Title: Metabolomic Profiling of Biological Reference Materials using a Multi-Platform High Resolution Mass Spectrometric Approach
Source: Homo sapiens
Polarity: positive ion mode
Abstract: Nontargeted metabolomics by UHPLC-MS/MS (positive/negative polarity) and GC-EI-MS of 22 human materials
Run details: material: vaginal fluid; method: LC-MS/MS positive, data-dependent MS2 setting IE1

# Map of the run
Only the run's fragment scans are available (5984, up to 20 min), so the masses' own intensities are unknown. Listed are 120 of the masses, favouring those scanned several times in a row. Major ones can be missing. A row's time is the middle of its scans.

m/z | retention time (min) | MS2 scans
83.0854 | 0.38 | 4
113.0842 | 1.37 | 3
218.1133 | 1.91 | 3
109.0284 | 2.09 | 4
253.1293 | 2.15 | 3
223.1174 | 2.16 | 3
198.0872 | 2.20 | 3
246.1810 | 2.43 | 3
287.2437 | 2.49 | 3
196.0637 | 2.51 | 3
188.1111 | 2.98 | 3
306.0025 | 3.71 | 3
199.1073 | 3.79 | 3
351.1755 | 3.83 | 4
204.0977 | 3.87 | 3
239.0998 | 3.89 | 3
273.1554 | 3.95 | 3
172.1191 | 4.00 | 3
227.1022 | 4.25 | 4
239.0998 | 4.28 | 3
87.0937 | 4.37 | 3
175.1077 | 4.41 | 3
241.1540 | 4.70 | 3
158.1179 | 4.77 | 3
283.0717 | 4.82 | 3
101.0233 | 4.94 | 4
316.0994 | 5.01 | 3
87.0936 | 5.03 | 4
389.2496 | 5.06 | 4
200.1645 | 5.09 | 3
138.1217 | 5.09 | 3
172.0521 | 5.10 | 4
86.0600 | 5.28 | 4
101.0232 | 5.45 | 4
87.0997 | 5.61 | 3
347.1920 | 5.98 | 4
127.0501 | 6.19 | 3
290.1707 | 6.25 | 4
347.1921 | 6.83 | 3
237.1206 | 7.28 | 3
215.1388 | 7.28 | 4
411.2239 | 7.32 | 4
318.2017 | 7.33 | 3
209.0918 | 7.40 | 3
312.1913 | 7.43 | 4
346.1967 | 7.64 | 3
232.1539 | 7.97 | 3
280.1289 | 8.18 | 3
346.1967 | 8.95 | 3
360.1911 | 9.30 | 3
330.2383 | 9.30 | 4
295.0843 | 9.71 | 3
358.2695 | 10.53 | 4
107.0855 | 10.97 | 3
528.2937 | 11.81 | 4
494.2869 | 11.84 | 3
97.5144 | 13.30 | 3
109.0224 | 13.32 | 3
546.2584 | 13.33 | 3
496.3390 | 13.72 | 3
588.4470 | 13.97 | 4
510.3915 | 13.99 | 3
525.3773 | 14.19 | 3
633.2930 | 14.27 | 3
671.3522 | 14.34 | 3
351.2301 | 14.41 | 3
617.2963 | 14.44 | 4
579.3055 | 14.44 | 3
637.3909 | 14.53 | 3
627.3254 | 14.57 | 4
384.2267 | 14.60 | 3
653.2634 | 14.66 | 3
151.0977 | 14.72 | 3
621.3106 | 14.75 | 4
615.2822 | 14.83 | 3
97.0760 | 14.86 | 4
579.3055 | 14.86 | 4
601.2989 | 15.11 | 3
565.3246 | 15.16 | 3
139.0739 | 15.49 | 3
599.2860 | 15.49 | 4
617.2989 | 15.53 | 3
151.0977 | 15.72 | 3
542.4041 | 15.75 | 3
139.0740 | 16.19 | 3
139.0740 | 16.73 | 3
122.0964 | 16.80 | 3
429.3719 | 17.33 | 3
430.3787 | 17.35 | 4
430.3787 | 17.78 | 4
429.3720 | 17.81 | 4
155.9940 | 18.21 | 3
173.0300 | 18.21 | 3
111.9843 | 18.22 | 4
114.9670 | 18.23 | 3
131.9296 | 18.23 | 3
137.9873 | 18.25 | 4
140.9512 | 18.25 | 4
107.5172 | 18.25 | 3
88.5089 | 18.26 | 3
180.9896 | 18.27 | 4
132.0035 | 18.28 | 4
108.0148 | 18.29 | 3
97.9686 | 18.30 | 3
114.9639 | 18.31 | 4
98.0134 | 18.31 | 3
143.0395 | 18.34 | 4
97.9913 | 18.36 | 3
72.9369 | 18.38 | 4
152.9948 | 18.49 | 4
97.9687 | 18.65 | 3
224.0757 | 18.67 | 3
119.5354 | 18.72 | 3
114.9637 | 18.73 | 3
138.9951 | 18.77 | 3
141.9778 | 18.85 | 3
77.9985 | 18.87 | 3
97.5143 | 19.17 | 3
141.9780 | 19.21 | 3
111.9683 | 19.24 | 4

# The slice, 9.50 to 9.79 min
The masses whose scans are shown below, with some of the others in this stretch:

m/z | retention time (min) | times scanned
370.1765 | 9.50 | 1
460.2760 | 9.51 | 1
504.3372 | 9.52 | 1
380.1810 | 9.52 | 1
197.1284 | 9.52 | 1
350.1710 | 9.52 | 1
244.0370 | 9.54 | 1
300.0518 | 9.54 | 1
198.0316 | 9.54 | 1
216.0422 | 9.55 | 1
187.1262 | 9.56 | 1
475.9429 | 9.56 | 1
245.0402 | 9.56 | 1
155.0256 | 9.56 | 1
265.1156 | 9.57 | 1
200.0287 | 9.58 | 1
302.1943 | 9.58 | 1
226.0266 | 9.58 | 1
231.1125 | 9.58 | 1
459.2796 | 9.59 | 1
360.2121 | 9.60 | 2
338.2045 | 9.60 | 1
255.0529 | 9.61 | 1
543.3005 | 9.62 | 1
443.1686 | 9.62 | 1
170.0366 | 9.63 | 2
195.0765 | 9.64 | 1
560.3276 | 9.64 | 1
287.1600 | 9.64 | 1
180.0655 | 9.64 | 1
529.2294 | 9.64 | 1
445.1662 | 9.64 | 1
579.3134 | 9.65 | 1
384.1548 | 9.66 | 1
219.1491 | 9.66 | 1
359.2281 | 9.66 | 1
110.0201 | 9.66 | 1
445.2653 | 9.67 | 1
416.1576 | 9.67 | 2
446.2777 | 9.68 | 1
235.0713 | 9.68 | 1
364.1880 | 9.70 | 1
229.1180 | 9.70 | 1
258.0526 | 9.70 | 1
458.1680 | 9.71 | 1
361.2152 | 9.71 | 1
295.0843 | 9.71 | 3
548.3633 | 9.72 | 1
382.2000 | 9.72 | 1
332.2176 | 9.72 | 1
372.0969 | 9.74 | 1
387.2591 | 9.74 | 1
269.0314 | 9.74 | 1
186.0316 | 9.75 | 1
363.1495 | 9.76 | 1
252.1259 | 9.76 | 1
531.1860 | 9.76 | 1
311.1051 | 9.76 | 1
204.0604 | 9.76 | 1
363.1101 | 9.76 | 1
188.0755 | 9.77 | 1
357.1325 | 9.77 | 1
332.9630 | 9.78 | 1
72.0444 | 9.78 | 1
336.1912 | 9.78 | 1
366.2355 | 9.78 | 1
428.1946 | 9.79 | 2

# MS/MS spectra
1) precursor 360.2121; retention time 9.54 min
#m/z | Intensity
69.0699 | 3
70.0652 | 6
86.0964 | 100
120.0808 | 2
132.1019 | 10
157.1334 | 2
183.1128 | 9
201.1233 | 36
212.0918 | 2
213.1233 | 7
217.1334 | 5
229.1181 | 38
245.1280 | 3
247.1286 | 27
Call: Ion C16H30N3O6+, likely [M+H]+ of C16H29N3O6; structure open.
Possible structures for C16H29N3O6 [M+H]+ (probability):
Ile-Asp-Ile, CCC(C)C(N)C(=O)NC(CC(=O)O)C(=O)NC(C(=O)O)C(C)CC: 13%
Leu-Asp-Ile, CCC(C)C(NC(=O)C(CC(=O)O)NC(=O)C(N)CC(C)C)C(=O)O: 8%
Ile-Asp-Leu, CCC(C)C(N)C(=O)NC(CC(=O)O)C(=O)NC(CC(C)C)C(=O)O: 6%
Leu-Asp-Leu, CC(C)CC(N)C(=O)NC(CC(=O)O)C(=O)NC(CC(C)C)C(=O)O: 6%
not listed: 67%
Fragment ions:
70.0652 C4H8N+
86.0964 C5H12N+
132.1019 C6H14NO2+
183.1128 C9H15N2O2+
201.1233 C9H17N2O3+
213.1233 C10H17N2O3+
217.1334 C13H17N2O+
229.1181 C10H17N2O4+
247.1286 C10H19N2O5+

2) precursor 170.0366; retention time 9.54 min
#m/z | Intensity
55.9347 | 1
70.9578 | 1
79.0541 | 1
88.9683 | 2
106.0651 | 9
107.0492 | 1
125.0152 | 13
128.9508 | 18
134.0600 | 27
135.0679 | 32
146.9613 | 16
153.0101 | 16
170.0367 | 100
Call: The ion is C8H9ClNO+.
Possible structures for C8H10ClNO2 [M+H-H2O]+ (probability):
4-(2-amino-1-hydroxyethyl)-2-chlorophenol, NCC(O)c1ccc(O)c(Cl)c1: 29%
5-(2-amino-1-hydroxyethyl)-2-chlorophenol, NCC(O)c1ccc(Cl)c(O)c1: 6%
not listed: 65%
Fragment ions:
106.0651 C7H8N+
125.0152 C7H6Cl+
134.0600 C8H8NO+
135.0679 C8H9NO+•
153.0101 C8H6ClO+
170.0367 precursor

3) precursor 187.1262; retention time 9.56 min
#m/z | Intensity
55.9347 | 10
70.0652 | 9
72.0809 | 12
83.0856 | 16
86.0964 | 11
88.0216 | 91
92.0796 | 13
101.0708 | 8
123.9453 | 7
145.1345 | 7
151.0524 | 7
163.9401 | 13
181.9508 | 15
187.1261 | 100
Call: [M+H]+ of C9H18N2S; best candidate, uncertain: 3-cyclohexyl-1,1-dimethylthiourea, CN(C)C(=S)NC1CCCCC1. This scan alone may not settle the call.
Possible structures for C9H18N2S [M+H]+ (probability):
3-cyclohexyl-1,1-dimethylthiourea, CN(C)C(=S)NC1CCCCC1: 53%
not listed: 47%
Fragment ions:
70.0652 C4H8N+
72.0809 C4H10N+
83.0856 C6H11+
86.0964 C5H12N+
88.0216 C3H6NS+
187.1261 precursor

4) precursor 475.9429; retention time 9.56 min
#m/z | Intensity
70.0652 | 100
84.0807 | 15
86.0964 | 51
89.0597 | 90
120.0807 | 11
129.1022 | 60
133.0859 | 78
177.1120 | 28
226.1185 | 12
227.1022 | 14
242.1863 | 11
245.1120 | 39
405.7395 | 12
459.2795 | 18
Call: By mass alone: 133.0859 C6H13O3+, 129.1022 C6H13N2O+, 120.0807 C8H10N+, 89.0597 C4H9O2+, 86.0964 C5H12N+, 84.0807 C5H10N+, 70.0652 C4H8N+. No formula scored well. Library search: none.

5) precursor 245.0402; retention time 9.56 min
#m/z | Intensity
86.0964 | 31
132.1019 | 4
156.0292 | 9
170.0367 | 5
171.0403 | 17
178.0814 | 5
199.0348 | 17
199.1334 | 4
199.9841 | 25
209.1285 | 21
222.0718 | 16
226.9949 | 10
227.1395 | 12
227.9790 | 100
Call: Ion formula probably C10H11ClNO4+. The selected precursor is its M+1 isotope peak.

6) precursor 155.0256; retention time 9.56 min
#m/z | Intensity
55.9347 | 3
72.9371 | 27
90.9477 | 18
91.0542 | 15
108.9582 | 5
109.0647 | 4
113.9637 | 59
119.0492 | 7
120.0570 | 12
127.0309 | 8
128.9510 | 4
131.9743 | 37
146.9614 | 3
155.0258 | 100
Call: The ion is C8H8ClO+. Possibly formed in the source. Some main peaks are unassigned, so the spectrum may be mixed.

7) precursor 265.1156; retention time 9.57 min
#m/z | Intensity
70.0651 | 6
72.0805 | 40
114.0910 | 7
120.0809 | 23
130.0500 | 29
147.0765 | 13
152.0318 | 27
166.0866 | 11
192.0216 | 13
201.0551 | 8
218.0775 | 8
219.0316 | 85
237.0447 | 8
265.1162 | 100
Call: Ion formula probably C11H18N2NaO4+. This scan alone may not settle the call.
Fragment ions:
70.0651 C4H8N+
72.0805 C4H10N+
114.0910 C6H12NO+
120.0809 C8H10N+
130.0500 C5H8NO3+
147.0765 C5H11N2O3+
152.0318 C5H7NNaO3+
166.0866 C9H12NO2+
265.1162 precursor

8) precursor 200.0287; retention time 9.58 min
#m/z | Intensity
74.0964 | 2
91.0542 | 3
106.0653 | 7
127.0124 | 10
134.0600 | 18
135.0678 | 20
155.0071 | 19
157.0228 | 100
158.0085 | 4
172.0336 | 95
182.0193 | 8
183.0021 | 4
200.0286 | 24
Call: Ion formula probably C9H9ClNO2+. The selected precursor is its M+2 isotope peak.

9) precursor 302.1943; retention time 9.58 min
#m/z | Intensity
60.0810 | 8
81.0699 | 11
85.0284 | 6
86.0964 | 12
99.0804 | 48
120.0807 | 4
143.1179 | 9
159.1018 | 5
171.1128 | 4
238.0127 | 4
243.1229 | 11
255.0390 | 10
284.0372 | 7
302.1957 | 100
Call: Ion C15H28NO5+, likely [M+H]+ of C15H27NO5; structure open.
Possible structures for C15H27NO5 [M+H]+ (probability):
CC1CCCC(CC(=O)OC(CC(=O)[O-])C[N+](C)(C)C)O1 (in silico): 12%
not listed: 88%
Fragment ions:
60.0810 C3H10N+
81.0699 C6H9+
85.0284 C4H5O2+
86.0964 C5H12N+
99.0804 C6H11O+
120.0807 C8H10N+
159.1018 C8H15O3+
243.1229 C12H19O5+
302.1957 precursor

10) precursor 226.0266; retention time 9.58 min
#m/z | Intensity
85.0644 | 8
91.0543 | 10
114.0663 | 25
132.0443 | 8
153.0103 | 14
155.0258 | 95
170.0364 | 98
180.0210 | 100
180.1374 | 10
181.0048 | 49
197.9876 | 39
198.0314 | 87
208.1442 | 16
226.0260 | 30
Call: The ion is C10H9ClNO3+.
Fragment ions:
91.0543 C7H7+
132.0443 C8H6NO+
153.0103 C8H6ClO+
155.0258 C8H8ClO+
170.0364 C8H9ClNO+
180.0210 C9H7ClNO+
181.0048 C9H6ClO2+
198.0314 C9H9ClNO2+
226.0260 precursor

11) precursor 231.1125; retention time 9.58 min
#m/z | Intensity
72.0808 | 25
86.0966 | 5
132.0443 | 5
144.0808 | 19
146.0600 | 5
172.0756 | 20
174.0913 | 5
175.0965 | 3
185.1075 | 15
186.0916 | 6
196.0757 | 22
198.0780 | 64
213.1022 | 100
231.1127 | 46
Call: The ion is C13H15N2O2+.
Fragment ions:
72.0808 C4H10N+
132.0443 C8H6NO+
144.0808 C10H10N+
146.0600 C9H8NO+
172.0756 C11H10NO+
174.0913 C11H12NO+
185.1075 C12H13N2+
186.0916 C12H12NO+
196.0757 C13H10NO+
198.0780 C12H10N2O+•
213.1022 C13H13N2O+
231.1127 precursor

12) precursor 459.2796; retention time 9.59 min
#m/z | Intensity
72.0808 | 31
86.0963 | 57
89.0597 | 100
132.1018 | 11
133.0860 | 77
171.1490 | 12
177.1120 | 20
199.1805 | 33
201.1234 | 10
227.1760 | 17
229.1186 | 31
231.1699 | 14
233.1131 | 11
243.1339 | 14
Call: By mass alone: 171.1490 C9H19N2O+, 133.0860 C6H13O3+, 132.1018 C6H14NO2+, 89.0597 C4H9O2+, 86.0963 C5H12N+, 72.0808 C4H10N+. No formula scored well. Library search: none.

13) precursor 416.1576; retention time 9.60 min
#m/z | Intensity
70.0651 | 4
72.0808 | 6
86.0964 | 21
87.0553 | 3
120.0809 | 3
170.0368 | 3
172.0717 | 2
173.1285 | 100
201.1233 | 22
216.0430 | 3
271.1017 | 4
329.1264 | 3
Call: Ion C18H27ClN3O6+, likely [M+H]+ of C18H26ClN3O6; structure open. Likely class: Carboxylic acids and derivatives.
Possible structures for C18H26ClN3O6 [M+H]+ (probability):
CC(C)CC(NC(=O)C(N)CO)C(=O)NC(Cc1ccc(O)c(Cl)c1)C(=O)O (in silico): 8%
CCC(C)C(NC(=O)C(N)CO)C(=O)NC(Cc1ccc(O)c(Cl)c1)C(=O)O (in silico): 6%
not listed: 86%
Fragment ions:
72.0808 C4H10N+
86.0964 C5H12N+
173.1285 C8H17N2O2+
201.1233 C9H17N2O3+

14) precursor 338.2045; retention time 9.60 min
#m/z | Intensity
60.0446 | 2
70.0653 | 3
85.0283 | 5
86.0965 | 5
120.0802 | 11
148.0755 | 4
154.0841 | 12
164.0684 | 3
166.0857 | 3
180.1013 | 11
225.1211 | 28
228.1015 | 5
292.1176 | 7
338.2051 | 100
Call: Ion C15H29N3NaO4+, likely [M+Na]+ of C15H29N3O4; structure open. This ion alone may not settle the call.
Fragment ions:
60.0446 C2H6NO+
70.0653 C4H8N+
85.0283 C4H5O2+
86.0965 C5H12N+
120.0802 C8H10N+
148.0755 C9H10NO+
154.0841 C6H13NNaO2+
164.0684 C7H11NNaO2+
166.0857 C9H12NO2+
180.1013 C10H14NO2+
225.1211 C9H18N2NaO3+
338.2051 precursor

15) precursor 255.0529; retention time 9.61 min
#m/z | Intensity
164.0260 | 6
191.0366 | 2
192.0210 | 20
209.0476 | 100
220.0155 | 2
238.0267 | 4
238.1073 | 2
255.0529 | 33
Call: Ion C11H12ClN2O3+, likely [M+H]+ of C11H11ClN2O3; structure open.
Possible structures for C11H11ClN2O3 [M+H]+ (probability):
NC(CC1C(=O)Nc2cccc(Cl)c21)C(=O)O (in silico): 10%
NC(CC1C(=O)Nc2ccc(Cl)cc21)C(=O)O (in silico): 4%
not listed: 86%
Fragment ions:
164.0260 C9H7ClN+
192.0210 C10H7ClNO+
209.0476 C10H10ClN2O+
238.0267 C11H9ClNO3+
255.0529 precursor

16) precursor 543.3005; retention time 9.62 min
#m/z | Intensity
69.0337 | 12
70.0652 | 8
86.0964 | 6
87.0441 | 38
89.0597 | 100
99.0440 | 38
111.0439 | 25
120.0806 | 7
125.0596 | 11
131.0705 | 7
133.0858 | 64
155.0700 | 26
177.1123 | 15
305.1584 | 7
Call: Ion C24H47O13+, likely [M+H]+ of C24H46O13; structure open.
Possible structures for C24H46O13 [M+H]+ (probability):
OCCOCCOCCOCCOCCOC1COC2C(OCCOCCOCCOCCO)COC12 (in silico): 9%
O=C(O)CCCCC(=O)OCCOCCOCCOCCOCCOCCOCCOCCOCCO: 4%
not listed: 87%
Fragment ions:
69.0337 C4H5O+
87.0441 C4H7O2+
89.0597 C4H9O2+
99.0440 C5H7O2+
111.0439 C6H7O2+
125.0596 C7H9O2+
131.0705 C6H11O3+
133.0858 C6H13O3+
155.0700 C8H11O3+
177.1123 C8H17O4+
305.1584 C14H25O7+

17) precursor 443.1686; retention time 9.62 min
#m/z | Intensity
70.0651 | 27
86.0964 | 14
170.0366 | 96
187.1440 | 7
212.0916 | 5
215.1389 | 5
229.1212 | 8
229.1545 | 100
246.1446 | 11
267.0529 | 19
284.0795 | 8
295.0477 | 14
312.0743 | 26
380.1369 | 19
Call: Ion C19H28ClN4O6+, likely [M+H]+ of C19H27ClN4O6; structure open.
Fragment ions:
70.0651 C4H8N+
86.0964 C5H12N+
170.0366 C8H9ClNO+
187.1440 C9H19N2O2+
212.0916 C10H14NO4+
215.1389 C10H19N2O3+
229.1212 C10H18ClN4+
229.1545 C11H21N2O3+
246.1446 C10H20N3O4+
267.0529 C12H12ClN2O3+
284.0795 C12H15ClN3O3+
295.0477 C13H12ClN2O4+
312.0743 C13H15ClN3O4+
380.1369 C18H23ClN3O4+

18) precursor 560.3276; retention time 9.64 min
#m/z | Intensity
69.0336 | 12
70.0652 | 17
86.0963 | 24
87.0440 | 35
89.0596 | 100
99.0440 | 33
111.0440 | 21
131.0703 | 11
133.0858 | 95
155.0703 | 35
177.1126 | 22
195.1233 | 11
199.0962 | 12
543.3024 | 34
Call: Appears at about the same time as scan 16, and together they fit one molecule, C24H46O13, as [M+H]+ there and [M+NH4]+ here. The ion is then C24H50NO13+.
Fragment ions:
69.0336 C4H5O+
87.0440 C4H7O2+
89.0596 C4H9O2+
99.0440 C5H7O2+
111.0440 C6H7O2+
131.0703 C6H11O3+
133.0858 C6H13O3+
155.0703 C8H11O3+
177.1126 C8H17O4+
195.1233 C8H19O5+
199.0962 C10H15O4+
543.3024 C24H47O13+

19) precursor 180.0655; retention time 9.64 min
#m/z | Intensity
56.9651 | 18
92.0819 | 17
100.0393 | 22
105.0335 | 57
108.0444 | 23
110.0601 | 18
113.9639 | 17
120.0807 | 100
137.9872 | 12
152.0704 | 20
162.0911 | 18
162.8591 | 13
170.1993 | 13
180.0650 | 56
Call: Ion C9H10NO3+, likely [M+H]+ of C9H9NO3; structure open.
Possible structures for C9H9NO3 [M+H]+ (probability):
Hippuric acid, O=C(O)CNC(=O)c1ccccc1: 19%
not listed: 81%
Fragment ions:
100.0393 C4H6NO2+
105.0335 C7H5O+
108.0444 C6H6NO+
110.0601 C6H8NO+
152.0704 C8H10NO2+
180.0650 precursor

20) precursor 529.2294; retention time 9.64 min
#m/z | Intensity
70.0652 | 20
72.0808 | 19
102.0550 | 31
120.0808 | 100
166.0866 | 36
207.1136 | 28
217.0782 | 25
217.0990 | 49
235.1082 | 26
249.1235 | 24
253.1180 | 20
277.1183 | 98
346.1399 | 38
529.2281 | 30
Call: Ion C26H33N4O8+, likely [M+H]+ of C26H32N4O8; structure open. Likely class: Polypeptides.
Possible structures for C26H32N4O8 [M+H]+ (probability):
NC(Cc1ccccc1)C(=O)NC(CO)C(=O)NC(CCC(=O)O)C(=O)NC(Cc1ccccc1)C(=O)O (in silico): 7%
NC(CCC(=O)O)C(=O)NC(Cc1ccccc1)C(=O)NC(CO)C(=O)NC(Cc1ccccc1)C(=O)O (in silico): 4%
NC(Cc1ccccc1)C(=O)NC(CCC(=O)O)C(=O)NC(CO)C(=O)NC(Cc1ccccc1)C(=O)O (in silico): 3%
not listed: 86%
Fragment ions:
70.0652 C4H8N+
72.0808 C4H10N+
102.0550 C4H8NO2+
120.0808 C8H10N+
166.0866 C9H12NO2+
207.1136 C11H15N2O2+
235.1082 C12H15N2O3+
249.1235 C13H17N2O3+
253.1180 C12H17N2O4+
277.1183 C14H17N2O4+
346.1399 C17H20N3O5+
529.2281 precursor

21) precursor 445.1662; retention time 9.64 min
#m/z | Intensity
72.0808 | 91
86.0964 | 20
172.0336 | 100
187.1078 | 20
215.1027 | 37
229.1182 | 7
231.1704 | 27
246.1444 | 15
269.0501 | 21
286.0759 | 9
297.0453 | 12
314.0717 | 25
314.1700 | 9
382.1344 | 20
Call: By mass alone: 86.0964 C5H12N+, 72.0808 C4H10N+. Tentative formulas, best first: C19H30ClN4O4S+ 0.10. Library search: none.

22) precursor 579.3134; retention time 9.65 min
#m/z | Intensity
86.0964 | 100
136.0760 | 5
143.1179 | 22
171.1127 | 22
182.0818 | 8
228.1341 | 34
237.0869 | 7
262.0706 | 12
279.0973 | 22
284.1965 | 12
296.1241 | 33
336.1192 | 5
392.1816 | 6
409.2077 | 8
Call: Ion C27H43N6O8+, likely [M+H]+ of C27H42N6O8; structure open.
Fragment ions:
86.0964 C5H12N+
136.0760 C8H10NO+
143.1179 C7H15N2O+
171.1127 C8H15N2O2+
182.0818 C9H12NO3+
228.1341 C10H18N3O3+
237.0869 C11H13N2O4+
262.0706 C13H12NO5+
279.0973 C13H15N2O5+
284.1965 C14H26N3O3+
296.1241 C13H18N3O5+
336.1192 C15H18N3O6+
392.1816 C19H26N3O6+
409.2077 C19H29N4O6+

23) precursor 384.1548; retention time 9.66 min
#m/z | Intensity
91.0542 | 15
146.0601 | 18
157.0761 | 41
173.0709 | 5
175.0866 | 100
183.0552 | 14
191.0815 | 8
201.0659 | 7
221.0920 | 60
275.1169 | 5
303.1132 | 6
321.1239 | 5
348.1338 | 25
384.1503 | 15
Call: Ion C20H22N3O5+, likely [M+H]+ of C20H21N3O5; structure open. Likely class: Carboxylic acids and derivatives.
Fragment ions:
91.0542 C7H7+
146.0601 C9H8NO+
157.0761 C10H9N2+
173.0709 C10H9N2O+
175.0866 C10H11N2O+
183.0552 C11H7N2O+
191.0815 C10H11N2O2+
201.0659 C11H9N2O2+
221.0920 C11H13N2O3+
275.1169 C18H15N2O+
303.1132 C19H15N2O2+
321.1239 C19H17N2O3+
348.1338 C20H18N3O3+

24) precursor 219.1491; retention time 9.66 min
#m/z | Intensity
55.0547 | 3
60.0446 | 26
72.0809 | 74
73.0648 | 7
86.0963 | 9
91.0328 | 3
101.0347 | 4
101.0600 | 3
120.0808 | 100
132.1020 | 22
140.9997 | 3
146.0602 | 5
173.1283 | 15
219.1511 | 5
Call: The ion is C13H19N2O+.
Fragment ions:
60.0446 C2H6NO+
72.0809 C4H10N+
73.0648 C4H9O+
86.0963 C5H12N+
120.0808 C8H10N+
146.0602 C9H8NO+
219.1511 precursor

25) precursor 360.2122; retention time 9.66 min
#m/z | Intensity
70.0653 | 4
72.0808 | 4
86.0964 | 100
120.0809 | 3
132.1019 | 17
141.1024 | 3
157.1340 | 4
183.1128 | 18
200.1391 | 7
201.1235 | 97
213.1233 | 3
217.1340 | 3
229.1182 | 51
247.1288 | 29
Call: Ion C16H30N3O6+, likely [M+H]+ of C16H29N3O6; structure open.
Possible structures for C16H29N3O6 [M+H]+ (probability):
Ile-Asp-Ile, CCC(C)C(N)C(=O)NC(CC(=O)O)C(=O)NC(C(=O)O)C(C)CC: 13%
Leu-Asp-Ile, CCC(C)C(NC(=O)C(CC(=O)O)NC(=O)C(N)CC(C)C)C(=O)O: 8%
Ile-Asp-Leu, CCC(C)C(N)C(=O)NC(CC(=O)O)C(=O)NC(CC(C)C)C(=O)O: 6%
Leu-Asp-Leu, CC(C)CC(N)C(=O)NC(CC(=O)O)C(=O)NC(CC(C)C)C(=O)O: 6%
not listed: 67%
Fragment ions:
70.0653 C4H8N+
86.0964 C5H12N+
132.1019 C6H14NO2+
157.1340 C8H17N2O+
183.1128 C9H15N2O2+
200.1391 C9H18N3O2+
201.1235 C9H17N2O3+
229.1182 C10H17N2O4+
247.1288 C10H19N2O5+

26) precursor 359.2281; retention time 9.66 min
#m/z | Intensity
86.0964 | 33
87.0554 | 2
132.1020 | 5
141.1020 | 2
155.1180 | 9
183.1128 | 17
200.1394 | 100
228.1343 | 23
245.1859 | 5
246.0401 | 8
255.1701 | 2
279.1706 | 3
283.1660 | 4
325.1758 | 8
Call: Tentatively Asn-Leu-Ile, CCC(C)C(NC(=O)C(CC(C)C)NC(=O)C(N)CC(N)=O)C(=O)O or a related isomer (C16H30N4O5, [M+H]+). Likely class: Polypeptides.
Fragment ions:
86.0964 C5H12N+
132.1020 C6H14NO2+
155.1180 C8H15N2O+
183.1128 C9H15N2O2+
200.1394 C9H18N3O2+
228.1343 C10H18N3O3+
245.1859 C12H25N2O3+
283.1660 C14H23N2O4+

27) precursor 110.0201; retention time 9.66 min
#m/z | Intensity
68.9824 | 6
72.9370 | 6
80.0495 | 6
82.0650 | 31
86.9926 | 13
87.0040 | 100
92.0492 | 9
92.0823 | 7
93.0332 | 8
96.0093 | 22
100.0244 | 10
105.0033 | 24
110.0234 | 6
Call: Reads as inorganic or metal-containing ion. This scan alone may not settle the call.

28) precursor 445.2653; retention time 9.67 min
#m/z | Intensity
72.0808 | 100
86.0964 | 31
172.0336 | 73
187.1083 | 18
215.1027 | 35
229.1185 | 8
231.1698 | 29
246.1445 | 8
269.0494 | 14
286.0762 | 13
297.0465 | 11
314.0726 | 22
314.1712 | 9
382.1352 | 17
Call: Ion C20H37N4O7+, likely [M+H]+ of C20H36N4O7; structure open.
Fragment ions:
72.0808 C4H10N+
86.0964 C5H12N+
187.1083 C8H15N2O3+
215.1027 C9H15N2O4+
229.1185 C10H17N2O4+
231.1698 C11H23N2O3+
246.1445 C10H20N3O4+
314.1712 C14H24N3O5+

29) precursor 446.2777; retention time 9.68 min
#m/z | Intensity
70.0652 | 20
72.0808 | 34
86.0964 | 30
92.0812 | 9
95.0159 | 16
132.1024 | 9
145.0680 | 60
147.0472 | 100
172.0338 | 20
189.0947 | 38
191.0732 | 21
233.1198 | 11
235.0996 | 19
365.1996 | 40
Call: By mass alone: 132.1024 C6H14NO2+, 86.0964 C5H12N+, 72.0808 C4H10N+, 70.0652 C4H8N+. No formula scored well. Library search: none.

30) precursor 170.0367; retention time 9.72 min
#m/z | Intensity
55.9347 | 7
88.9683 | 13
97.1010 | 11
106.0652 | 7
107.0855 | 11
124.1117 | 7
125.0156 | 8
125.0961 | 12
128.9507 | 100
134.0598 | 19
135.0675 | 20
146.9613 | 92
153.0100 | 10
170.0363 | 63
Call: Reads as inorganic or metal-containing ion.

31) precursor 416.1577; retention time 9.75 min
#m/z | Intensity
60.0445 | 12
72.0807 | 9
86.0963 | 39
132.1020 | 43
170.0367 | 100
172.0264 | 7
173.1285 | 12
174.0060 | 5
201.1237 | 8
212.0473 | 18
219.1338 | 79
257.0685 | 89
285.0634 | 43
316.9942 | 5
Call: Ion C18H27ClN3O6+, likely [M+H]+ of C18H26ClN3O6; structure open. Likely class: Carboxylic acids and derivatives.
Possible structures for C18H26ClN3O6 [M+H]+ (probability):
CC(C)CC(NC(=O)C(CO)NC(=O)C(N)Cc1ccc(O)c(Cl)c1)C(=O)O (in silico): 19%
CCC(C)C(NC(=O)C(CO)NC(=O)C(N)Cc1ccc(O)c(Cl)c1)C(=O)O (in silico): 5%
not listed: 76%
Fragment ions:
60.0445 C2H6NO+
72.0807 C4H10N+
86.0963 C5H12N+
132.1020 C6H14NO2+
170.0367 C8H9ClNO+
172.0264 C6H7ClN3O+
173.1285 C8H17N2O2+
174.0060 C5H5ClN3O2+
201.1237 C9H17N2O3+
212.0473 C10H11ClNO2+
219.1338 C9H19N2O4+
257.0685 C11H14ClN2O3+
285.0634 C12H14ClN2O4+

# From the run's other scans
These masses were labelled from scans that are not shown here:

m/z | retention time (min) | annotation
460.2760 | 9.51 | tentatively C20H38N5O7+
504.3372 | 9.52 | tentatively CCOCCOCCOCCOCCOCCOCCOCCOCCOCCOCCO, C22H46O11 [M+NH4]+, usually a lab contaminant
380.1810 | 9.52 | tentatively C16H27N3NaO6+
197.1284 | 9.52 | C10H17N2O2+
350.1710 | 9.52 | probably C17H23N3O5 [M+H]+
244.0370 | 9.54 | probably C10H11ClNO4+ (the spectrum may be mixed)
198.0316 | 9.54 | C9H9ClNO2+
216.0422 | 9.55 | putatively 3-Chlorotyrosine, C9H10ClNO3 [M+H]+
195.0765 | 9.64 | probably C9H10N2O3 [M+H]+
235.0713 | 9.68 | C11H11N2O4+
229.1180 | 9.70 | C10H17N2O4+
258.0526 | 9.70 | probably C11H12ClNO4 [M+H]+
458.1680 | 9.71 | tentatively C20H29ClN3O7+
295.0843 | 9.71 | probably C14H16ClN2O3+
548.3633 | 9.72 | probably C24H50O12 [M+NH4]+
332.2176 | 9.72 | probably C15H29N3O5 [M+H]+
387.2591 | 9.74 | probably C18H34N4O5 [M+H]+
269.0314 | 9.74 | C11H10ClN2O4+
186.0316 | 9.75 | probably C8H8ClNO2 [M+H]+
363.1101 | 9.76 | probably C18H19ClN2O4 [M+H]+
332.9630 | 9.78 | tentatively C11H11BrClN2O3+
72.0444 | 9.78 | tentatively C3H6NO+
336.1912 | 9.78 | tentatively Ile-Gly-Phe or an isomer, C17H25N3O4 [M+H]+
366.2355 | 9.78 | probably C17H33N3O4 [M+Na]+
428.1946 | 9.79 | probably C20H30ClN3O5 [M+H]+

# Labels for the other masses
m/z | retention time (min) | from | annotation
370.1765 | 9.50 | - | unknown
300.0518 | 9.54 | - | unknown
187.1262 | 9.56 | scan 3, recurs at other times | tentatively 3-cyclohexyl-1,1-dimethylthiourea, C9H18N2S [M+H]+ (perhaps background, or a peak's tail)
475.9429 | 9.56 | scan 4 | unknown
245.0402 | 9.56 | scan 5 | perhaps an isotope peak of C10H11ClNO4+
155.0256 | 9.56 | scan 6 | probably C8H8ClO+ (the spectrum may be mixed)
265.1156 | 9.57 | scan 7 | tentatively C11H18N2NaO4+
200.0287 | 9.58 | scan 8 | perhaps an isotope peak of C9H9ClNO2+
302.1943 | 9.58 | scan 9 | probably C15H27NO5 [M+H]+
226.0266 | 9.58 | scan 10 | C10H9ClNO3+
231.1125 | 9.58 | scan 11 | C13H15N2O2+
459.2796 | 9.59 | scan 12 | unknown
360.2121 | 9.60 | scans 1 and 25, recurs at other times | probably C16H29N3O6 [M+H]+ (perhaps background, or a peak's tail)
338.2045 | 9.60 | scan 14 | probably C15H29N3O4 [M+Na]+
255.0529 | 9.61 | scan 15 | probably C11H11ClN2O3 [M+H]+
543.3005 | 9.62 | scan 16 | probably C24H46O13 [M+H]+
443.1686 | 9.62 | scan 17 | probably C19H27ClN4O6 [M+H]+
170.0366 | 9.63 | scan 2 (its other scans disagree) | C8H9ClNO+
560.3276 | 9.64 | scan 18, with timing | probably [M+NH4]+ of the molecule that gives 543.3005 (C24H46O13)
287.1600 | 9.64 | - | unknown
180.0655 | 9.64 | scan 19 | probably C9H9NO3 [M+H]+
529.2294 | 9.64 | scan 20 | probably C26H32N4O8 [M+H]+
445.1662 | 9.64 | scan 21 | unknown
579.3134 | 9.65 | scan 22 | probably C27H42N6O8 [M+H]+
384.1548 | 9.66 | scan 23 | probably C20H21N3O5 [M+H]+
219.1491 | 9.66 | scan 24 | C13H19N2O+
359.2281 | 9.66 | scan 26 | tentatively Asn-Leu-Ile or an isomer, C16H30N4O5 [M+H]+
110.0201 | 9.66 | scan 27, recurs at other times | probably an inorganic or metal-containing ion (perhaps background, or a peak's tail)
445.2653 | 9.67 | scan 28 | probably C20H36N4O7 [M+H]+
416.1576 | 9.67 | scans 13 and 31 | probably C18H26ClN3O6 [M+H]+
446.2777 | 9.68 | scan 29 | unknown
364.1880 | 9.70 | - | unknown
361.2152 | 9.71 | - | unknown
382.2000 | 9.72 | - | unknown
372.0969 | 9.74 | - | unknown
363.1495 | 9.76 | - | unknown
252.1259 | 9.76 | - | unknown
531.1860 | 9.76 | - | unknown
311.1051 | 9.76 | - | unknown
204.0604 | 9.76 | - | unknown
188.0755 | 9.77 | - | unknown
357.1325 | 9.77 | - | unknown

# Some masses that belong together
- At 9.62 min, 2 masses probably come from one molecule, C24H46O13: 543.3005 [M+H]+ and 560.3276 [M+NH4]+.